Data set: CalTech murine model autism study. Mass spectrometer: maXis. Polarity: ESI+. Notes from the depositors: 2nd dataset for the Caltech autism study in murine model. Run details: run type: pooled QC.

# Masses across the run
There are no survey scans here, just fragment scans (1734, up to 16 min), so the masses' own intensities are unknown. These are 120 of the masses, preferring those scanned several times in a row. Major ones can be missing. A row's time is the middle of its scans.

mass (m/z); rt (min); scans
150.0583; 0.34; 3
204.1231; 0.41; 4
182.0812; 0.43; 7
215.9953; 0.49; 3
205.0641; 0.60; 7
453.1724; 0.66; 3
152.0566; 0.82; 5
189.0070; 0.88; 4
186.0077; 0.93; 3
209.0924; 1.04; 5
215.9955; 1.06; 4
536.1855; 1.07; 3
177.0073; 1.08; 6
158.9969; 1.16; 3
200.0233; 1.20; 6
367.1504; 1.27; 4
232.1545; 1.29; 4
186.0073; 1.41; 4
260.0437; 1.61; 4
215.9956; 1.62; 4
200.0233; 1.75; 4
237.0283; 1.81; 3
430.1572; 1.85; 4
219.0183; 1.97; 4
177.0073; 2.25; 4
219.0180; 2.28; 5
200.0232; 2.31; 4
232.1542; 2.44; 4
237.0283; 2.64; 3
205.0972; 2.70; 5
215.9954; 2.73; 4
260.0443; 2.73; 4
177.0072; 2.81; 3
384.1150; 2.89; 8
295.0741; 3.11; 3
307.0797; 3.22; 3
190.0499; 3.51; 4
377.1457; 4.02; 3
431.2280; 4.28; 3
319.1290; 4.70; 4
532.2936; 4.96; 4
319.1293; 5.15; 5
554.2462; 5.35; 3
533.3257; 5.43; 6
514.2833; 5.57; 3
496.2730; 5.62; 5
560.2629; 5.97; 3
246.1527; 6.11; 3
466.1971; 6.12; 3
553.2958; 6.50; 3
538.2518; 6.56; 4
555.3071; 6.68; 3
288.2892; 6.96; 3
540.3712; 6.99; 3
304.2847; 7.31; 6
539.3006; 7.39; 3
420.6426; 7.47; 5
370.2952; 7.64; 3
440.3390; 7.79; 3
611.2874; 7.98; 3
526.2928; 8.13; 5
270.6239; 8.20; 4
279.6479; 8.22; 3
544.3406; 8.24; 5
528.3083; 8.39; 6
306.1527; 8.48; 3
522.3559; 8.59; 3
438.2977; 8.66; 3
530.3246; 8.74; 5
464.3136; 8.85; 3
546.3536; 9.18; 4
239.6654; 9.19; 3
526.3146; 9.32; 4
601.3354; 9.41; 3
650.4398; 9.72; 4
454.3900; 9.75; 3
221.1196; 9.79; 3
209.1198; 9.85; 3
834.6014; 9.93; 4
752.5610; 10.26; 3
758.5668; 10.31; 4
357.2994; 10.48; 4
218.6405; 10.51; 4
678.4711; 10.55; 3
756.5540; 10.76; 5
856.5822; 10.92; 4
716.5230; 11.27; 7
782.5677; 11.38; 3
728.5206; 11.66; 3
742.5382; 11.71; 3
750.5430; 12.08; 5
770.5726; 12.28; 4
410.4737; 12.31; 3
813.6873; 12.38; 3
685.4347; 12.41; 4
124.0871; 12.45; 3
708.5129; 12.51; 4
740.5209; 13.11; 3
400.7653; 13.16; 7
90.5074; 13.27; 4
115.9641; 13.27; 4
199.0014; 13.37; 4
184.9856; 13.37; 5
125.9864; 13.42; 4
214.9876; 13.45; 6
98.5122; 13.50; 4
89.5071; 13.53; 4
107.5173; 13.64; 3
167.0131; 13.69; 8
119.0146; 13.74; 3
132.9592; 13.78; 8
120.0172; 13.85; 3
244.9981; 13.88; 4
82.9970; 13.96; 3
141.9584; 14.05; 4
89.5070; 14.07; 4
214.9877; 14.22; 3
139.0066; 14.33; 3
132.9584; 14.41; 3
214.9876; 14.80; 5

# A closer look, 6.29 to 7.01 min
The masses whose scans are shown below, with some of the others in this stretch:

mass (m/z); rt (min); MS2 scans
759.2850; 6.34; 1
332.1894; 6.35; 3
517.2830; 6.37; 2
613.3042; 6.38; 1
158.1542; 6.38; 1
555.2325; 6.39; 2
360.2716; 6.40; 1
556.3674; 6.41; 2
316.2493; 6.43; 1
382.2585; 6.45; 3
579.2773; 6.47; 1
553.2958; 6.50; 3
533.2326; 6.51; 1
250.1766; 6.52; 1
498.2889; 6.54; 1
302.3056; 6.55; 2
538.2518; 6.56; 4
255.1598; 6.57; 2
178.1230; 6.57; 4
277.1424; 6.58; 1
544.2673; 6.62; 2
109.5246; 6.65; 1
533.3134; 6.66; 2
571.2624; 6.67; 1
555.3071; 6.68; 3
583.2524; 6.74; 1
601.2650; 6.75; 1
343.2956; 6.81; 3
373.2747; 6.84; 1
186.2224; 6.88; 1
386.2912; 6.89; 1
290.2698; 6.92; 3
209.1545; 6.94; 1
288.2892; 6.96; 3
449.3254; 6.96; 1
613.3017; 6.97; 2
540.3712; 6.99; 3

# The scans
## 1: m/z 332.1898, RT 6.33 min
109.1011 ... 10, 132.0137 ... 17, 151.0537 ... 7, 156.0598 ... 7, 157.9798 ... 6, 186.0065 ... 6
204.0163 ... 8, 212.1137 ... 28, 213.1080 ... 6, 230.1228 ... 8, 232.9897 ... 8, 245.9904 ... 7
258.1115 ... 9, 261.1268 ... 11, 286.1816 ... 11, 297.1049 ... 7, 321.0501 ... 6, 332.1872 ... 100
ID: No confident match or formula.

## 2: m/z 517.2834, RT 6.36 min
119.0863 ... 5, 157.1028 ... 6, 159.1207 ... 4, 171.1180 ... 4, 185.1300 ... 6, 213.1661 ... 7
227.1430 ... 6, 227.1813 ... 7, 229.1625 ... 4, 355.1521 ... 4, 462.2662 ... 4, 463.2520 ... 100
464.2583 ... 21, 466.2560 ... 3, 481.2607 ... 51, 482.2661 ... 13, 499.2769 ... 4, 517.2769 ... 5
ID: [M+H]+ of C26H44O8S; a weak lead is CC(CCC(=O)OCCS(=O)(=O)O)C1CCC2C3C(O)CC4CC(O)CCC4(C)C3CC(O)C12C or something close to it.
Chance of each structure for C26H44O8S [M+H]+:
  46% CC(CCC(=O)OCCS(=O)(=O)O)C1CCC2C3C(O)CC4CC(O)CCC4(C)C3CC(O)C12C
  54% other
Peak assignments:
  119.0863 C9H11+
  227.1430 C16H19O+
  463.2520 C26H39O5S+ (3 H2O lost)
  481.2607 C26H41O6S+ (2 H2O lost)

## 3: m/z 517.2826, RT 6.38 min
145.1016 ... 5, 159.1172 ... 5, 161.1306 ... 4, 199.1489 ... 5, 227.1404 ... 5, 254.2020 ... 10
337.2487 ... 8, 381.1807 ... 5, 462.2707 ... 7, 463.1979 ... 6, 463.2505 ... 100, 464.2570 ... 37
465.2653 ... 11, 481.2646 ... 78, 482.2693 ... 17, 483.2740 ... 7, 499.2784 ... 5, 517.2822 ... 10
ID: [M+H]+ of C26H44O8S; a weak lead is CC(CCC(=O)OCCS(=O)(=O)O)C1CCC2C3C(O)CC4CC(O)CCC4(C)C3CC(O)C12C or something close to it. Class: Steroids and steroid derivatives.
Chance of each structure for C26H44O8S [M+H]+:
  45% CC(CCC(=O)OCCS(=O)(=O)O)C1CCC2C3C(O)CC4CC(O)CCC4(C)C3CC(O)C12C
  55% other
Peak assignments:
  145.1016 C11H13+
  159.1172 C12H15+
  199.1489 C15H19+
  463.2505 C26H39O5S+ (3 H2O lost)
  464.2570 C26H40O5S+•
  517.2822 C26H45O8S+ (precursor)

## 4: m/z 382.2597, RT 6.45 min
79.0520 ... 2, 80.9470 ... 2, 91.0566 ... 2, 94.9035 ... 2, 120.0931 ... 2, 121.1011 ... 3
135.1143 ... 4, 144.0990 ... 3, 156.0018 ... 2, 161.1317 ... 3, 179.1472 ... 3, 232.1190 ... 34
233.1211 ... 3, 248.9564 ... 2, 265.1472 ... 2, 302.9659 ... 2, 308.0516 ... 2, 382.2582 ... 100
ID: Tentative composition C21H36NO5+. A better scan would help confirm this.
Peak assignments:
  121.1011 C9H13+
  161.1317 C12H17+
  232.1190 C10H18NO5+
  382.2582 C21H36NO5+ (precursor)

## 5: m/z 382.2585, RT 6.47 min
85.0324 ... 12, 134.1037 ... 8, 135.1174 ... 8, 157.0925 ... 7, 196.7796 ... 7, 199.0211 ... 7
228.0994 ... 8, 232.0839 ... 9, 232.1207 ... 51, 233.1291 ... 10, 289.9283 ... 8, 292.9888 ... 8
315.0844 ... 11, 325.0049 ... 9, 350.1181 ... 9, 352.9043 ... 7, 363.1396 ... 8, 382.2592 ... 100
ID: Tentative composition C21H36NO5+. A better scan would help confirm this.

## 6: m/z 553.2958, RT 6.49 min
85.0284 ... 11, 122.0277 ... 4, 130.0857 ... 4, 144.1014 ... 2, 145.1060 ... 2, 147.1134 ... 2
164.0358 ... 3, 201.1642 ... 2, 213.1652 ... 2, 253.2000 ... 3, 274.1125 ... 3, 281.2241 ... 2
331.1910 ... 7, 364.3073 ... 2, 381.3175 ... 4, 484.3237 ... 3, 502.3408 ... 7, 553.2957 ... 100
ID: Not annotated.

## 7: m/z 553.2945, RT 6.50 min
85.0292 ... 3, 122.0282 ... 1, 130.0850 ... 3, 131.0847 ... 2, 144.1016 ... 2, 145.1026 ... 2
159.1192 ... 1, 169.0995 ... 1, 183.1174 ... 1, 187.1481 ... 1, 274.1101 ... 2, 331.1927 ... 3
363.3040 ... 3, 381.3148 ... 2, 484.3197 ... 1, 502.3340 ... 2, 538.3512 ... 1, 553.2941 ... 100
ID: No annotation.

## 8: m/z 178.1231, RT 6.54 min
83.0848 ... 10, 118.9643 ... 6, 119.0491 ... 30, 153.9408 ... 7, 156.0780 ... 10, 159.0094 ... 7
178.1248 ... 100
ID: Precursor loses C3H9N to 119.0491.

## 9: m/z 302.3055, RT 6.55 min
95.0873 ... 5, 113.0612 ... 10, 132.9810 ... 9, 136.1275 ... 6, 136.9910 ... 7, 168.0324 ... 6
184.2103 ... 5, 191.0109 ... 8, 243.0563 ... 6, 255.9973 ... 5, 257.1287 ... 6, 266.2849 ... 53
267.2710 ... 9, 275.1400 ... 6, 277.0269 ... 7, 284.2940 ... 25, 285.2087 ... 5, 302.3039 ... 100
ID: Ion formula C18H40NO2+; adduct and structure open.

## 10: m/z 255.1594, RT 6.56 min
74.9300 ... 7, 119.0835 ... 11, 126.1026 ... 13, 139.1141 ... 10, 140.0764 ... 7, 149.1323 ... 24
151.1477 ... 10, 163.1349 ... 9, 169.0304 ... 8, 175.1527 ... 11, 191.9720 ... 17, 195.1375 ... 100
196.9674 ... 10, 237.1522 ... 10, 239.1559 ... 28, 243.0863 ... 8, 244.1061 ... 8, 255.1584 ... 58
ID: Tentative composition C14H23O4+.
Peak assignments:
  149.1323 C11H17+
  151.1477 C11H19+
  195.1375 C12H19O2+ (C2H4O2 lost)
  255.1584 C14H23O4+ (precursor)

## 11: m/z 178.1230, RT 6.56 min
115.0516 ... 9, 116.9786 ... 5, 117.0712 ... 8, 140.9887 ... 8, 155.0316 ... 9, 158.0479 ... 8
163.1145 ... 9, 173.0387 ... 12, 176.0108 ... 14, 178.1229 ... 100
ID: Tentative composition C11H16NO+. A better scan would help confirm this.

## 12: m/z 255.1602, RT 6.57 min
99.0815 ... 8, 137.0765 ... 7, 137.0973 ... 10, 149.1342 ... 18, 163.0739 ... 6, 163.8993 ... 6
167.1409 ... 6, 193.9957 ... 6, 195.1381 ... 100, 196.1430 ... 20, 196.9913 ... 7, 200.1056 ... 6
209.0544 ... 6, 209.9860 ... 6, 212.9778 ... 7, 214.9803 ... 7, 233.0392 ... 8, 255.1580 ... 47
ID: Tentative composition C14H23O4+. A better scan would help confirm this.
Peak assignments:
  99.0815 C6H11O+
  195.1381 C12H19O2+ (C2H4O2 lost)
  255.1580 C14H23O4+ (precursor)

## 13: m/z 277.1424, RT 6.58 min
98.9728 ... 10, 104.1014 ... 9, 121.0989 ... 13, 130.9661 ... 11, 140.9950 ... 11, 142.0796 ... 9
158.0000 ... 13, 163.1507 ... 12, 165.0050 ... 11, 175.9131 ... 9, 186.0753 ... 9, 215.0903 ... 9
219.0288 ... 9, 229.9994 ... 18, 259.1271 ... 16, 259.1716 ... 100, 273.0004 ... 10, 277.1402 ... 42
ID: Tentative composition C14H22NaO4+. This ion alone may not settle the call. Some main peaks are unassigned, so the spectrum may be mixed.

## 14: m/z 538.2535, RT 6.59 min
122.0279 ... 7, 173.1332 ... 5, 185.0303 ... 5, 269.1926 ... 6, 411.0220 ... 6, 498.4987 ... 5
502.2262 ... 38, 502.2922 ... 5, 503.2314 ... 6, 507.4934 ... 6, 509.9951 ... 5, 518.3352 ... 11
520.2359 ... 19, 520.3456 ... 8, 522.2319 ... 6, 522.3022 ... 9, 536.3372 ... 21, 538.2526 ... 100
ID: No confident match or formula.

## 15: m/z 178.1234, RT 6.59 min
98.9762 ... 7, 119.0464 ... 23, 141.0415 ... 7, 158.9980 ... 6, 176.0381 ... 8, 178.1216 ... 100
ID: Ion formula C11H16NO+; adduct and structure open. A better scan would help confirm this.

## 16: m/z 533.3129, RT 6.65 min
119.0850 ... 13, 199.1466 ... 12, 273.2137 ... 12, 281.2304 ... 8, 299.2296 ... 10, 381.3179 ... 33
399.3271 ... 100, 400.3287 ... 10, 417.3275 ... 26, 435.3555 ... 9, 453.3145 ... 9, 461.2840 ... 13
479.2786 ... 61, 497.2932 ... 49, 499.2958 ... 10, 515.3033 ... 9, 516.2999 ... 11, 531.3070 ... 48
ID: Ion formula C27H49O8S+; adduct and structure open. A better scan would help confirm this.

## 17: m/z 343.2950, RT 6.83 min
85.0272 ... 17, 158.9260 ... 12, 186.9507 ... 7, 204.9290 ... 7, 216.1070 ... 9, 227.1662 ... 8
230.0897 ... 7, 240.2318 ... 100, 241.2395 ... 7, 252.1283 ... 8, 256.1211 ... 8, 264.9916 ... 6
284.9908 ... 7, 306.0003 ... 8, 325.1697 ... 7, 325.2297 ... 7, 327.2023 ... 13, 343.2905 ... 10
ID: Tentative composition C19H39N2O3+.
Peak assignments:
  240.2318 C15H30NO+

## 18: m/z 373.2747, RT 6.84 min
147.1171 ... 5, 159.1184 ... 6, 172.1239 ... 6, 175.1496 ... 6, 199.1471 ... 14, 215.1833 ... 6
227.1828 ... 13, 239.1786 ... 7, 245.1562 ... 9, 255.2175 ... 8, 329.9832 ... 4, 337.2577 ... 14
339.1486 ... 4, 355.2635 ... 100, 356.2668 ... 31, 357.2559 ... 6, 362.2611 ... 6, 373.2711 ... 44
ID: Likely formula C24H36O3 ([M+H]+, ion C24H37O3+). Class: Steroids and steroid derivatives.
Peak assignments:
  147.1171 C11H15+
  239.1786 C18H23+
  355.2635 C24H35O2+ (H2O lost)
  373.2711 C24H37O3+ (precursor)

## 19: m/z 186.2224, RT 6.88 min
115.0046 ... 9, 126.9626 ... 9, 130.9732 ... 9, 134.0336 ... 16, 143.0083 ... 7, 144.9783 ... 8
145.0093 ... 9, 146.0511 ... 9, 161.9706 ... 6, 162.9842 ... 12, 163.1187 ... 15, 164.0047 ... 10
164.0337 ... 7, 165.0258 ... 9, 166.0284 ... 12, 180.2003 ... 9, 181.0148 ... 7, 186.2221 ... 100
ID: Tentative composition C12H28N+. A better scan would help confirm this.

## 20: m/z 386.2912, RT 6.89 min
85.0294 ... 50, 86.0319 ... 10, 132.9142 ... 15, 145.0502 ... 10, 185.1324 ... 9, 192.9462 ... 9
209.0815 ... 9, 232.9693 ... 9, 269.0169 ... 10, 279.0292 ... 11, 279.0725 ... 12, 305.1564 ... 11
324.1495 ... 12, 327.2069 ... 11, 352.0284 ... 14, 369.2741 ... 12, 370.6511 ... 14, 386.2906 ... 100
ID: Tentative composition C21H40NO5+. A better scan would help confirm this.

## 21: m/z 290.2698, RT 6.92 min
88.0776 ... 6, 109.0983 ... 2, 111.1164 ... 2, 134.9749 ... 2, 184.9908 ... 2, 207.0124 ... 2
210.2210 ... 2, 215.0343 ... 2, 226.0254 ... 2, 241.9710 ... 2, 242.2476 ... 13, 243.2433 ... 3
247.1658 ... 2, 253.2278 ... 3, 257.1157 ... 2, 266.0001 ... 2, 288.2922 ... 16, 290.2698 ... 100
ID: Tentative composition C16H36NO3+. A better scan would help confirm this.

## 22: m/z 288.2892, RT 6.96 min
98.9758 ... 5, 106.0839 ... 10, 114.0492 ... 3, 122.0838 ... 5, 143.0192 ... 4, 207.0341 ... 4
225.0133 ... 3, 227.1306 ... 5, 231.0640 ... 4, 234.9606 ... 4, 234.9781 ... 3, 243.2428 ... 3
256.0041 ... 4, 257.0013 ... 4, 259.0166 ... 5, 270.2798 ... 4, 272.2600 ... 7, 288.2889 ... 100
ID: Tentative composition C17H38NO2+.

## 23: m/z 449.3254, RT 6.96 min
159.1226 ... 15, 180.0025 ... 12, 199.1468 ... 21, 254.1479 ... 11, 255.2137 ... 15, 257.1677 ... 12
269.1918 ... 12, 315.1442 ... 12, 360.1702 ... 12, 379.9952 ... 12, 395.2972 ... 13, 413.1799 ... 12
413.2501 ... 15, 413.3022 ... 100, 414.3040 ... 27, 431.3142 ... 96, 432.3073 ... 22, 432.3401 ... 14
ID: Tentative composition C27H45O5+.

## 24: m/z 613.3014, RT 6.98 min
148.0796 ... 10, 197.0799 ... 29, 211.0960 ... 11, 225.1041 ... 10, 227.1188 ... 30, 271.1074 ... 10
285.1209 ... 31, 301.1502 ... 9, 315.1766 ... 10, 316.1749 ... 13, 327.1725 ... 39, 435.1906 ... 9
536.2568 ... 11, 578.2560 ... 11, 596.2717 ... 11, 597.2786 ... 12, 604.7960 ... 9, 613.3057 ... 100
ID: Tentative composition C35H41N4O6+.
Peak assignments:
  211.0960 C11H15O4+
  227.1188 C14H15N2O+
  271.1074 C15H15N2O3+
  301.1502 C12H21N4O5+
  316.1749 C15H26NO6+
  327.1725 C22H21N3+•
  435.1906 C25H27N2O5+
  536.2568 C33H34N3O4+ (C2H7NO2 lost)
  613.3057 C35H41N4O6+ (precursor)

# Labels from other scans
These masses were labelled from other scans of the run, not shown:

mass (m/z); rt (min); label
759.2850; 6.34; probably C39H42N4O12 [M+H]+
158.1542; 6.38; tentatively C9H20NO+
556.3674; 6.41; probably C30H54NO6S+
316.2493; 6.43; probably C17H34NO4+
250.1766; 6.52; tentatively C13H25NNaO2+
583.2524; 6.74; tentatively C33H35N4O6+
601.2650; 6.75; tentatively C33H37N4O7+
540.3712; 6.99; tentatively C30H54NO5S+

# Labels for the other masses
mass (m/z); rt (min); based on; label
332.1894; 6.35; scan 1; unassigned
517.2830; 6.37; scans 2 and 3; tentatively CC(CCC(=O)OCCS(=O)(=O)O)C1CCC2C3C(O)CC4CC(O)CCC4(C)C3CC(O)C12C or an isomer, C26H44O8S [M+H]+
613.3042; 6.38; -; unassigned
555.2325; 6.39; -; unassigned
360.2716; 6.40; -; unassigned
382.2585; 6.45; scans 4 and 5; tentatively C21H36NO5+
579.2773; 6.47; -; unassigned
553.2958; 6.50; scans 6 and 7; unassigned
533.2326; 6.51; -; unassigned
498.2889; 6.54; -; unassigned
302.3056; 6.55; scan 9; probably C18H40NO2+
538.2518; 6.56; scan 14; unassigned
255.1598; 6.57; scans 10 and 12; tentatively C14H23O4+
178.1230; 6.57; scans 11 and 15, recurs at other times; tentatively C11H16NO+ (perhaps background, or a peak's tail)
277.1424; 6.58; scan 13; tentatively C14H22NaO4+ (the spectrum may be mixed)
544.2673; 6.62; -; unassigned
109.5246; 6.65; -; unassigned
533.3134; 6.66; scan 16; probably C27H49O8S+
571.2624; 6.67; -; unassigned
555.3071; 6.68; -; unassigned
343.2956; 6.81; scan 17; tentatively C19H39N2O3+
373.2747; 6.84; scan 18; probably C24H36O3 [M+H]+
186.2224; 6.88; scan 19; tentatively C12H28N+
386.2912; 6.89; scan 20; tentatively C21H40NO5+
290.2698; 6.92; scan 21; tentatively C16H36NO3+
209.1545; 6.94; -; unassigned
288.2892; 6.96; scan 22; tentatively C17H38NO2+
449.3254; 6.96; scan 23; tentatively C27H45O5+
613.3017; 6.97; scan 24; tentatively C35H41N4O6+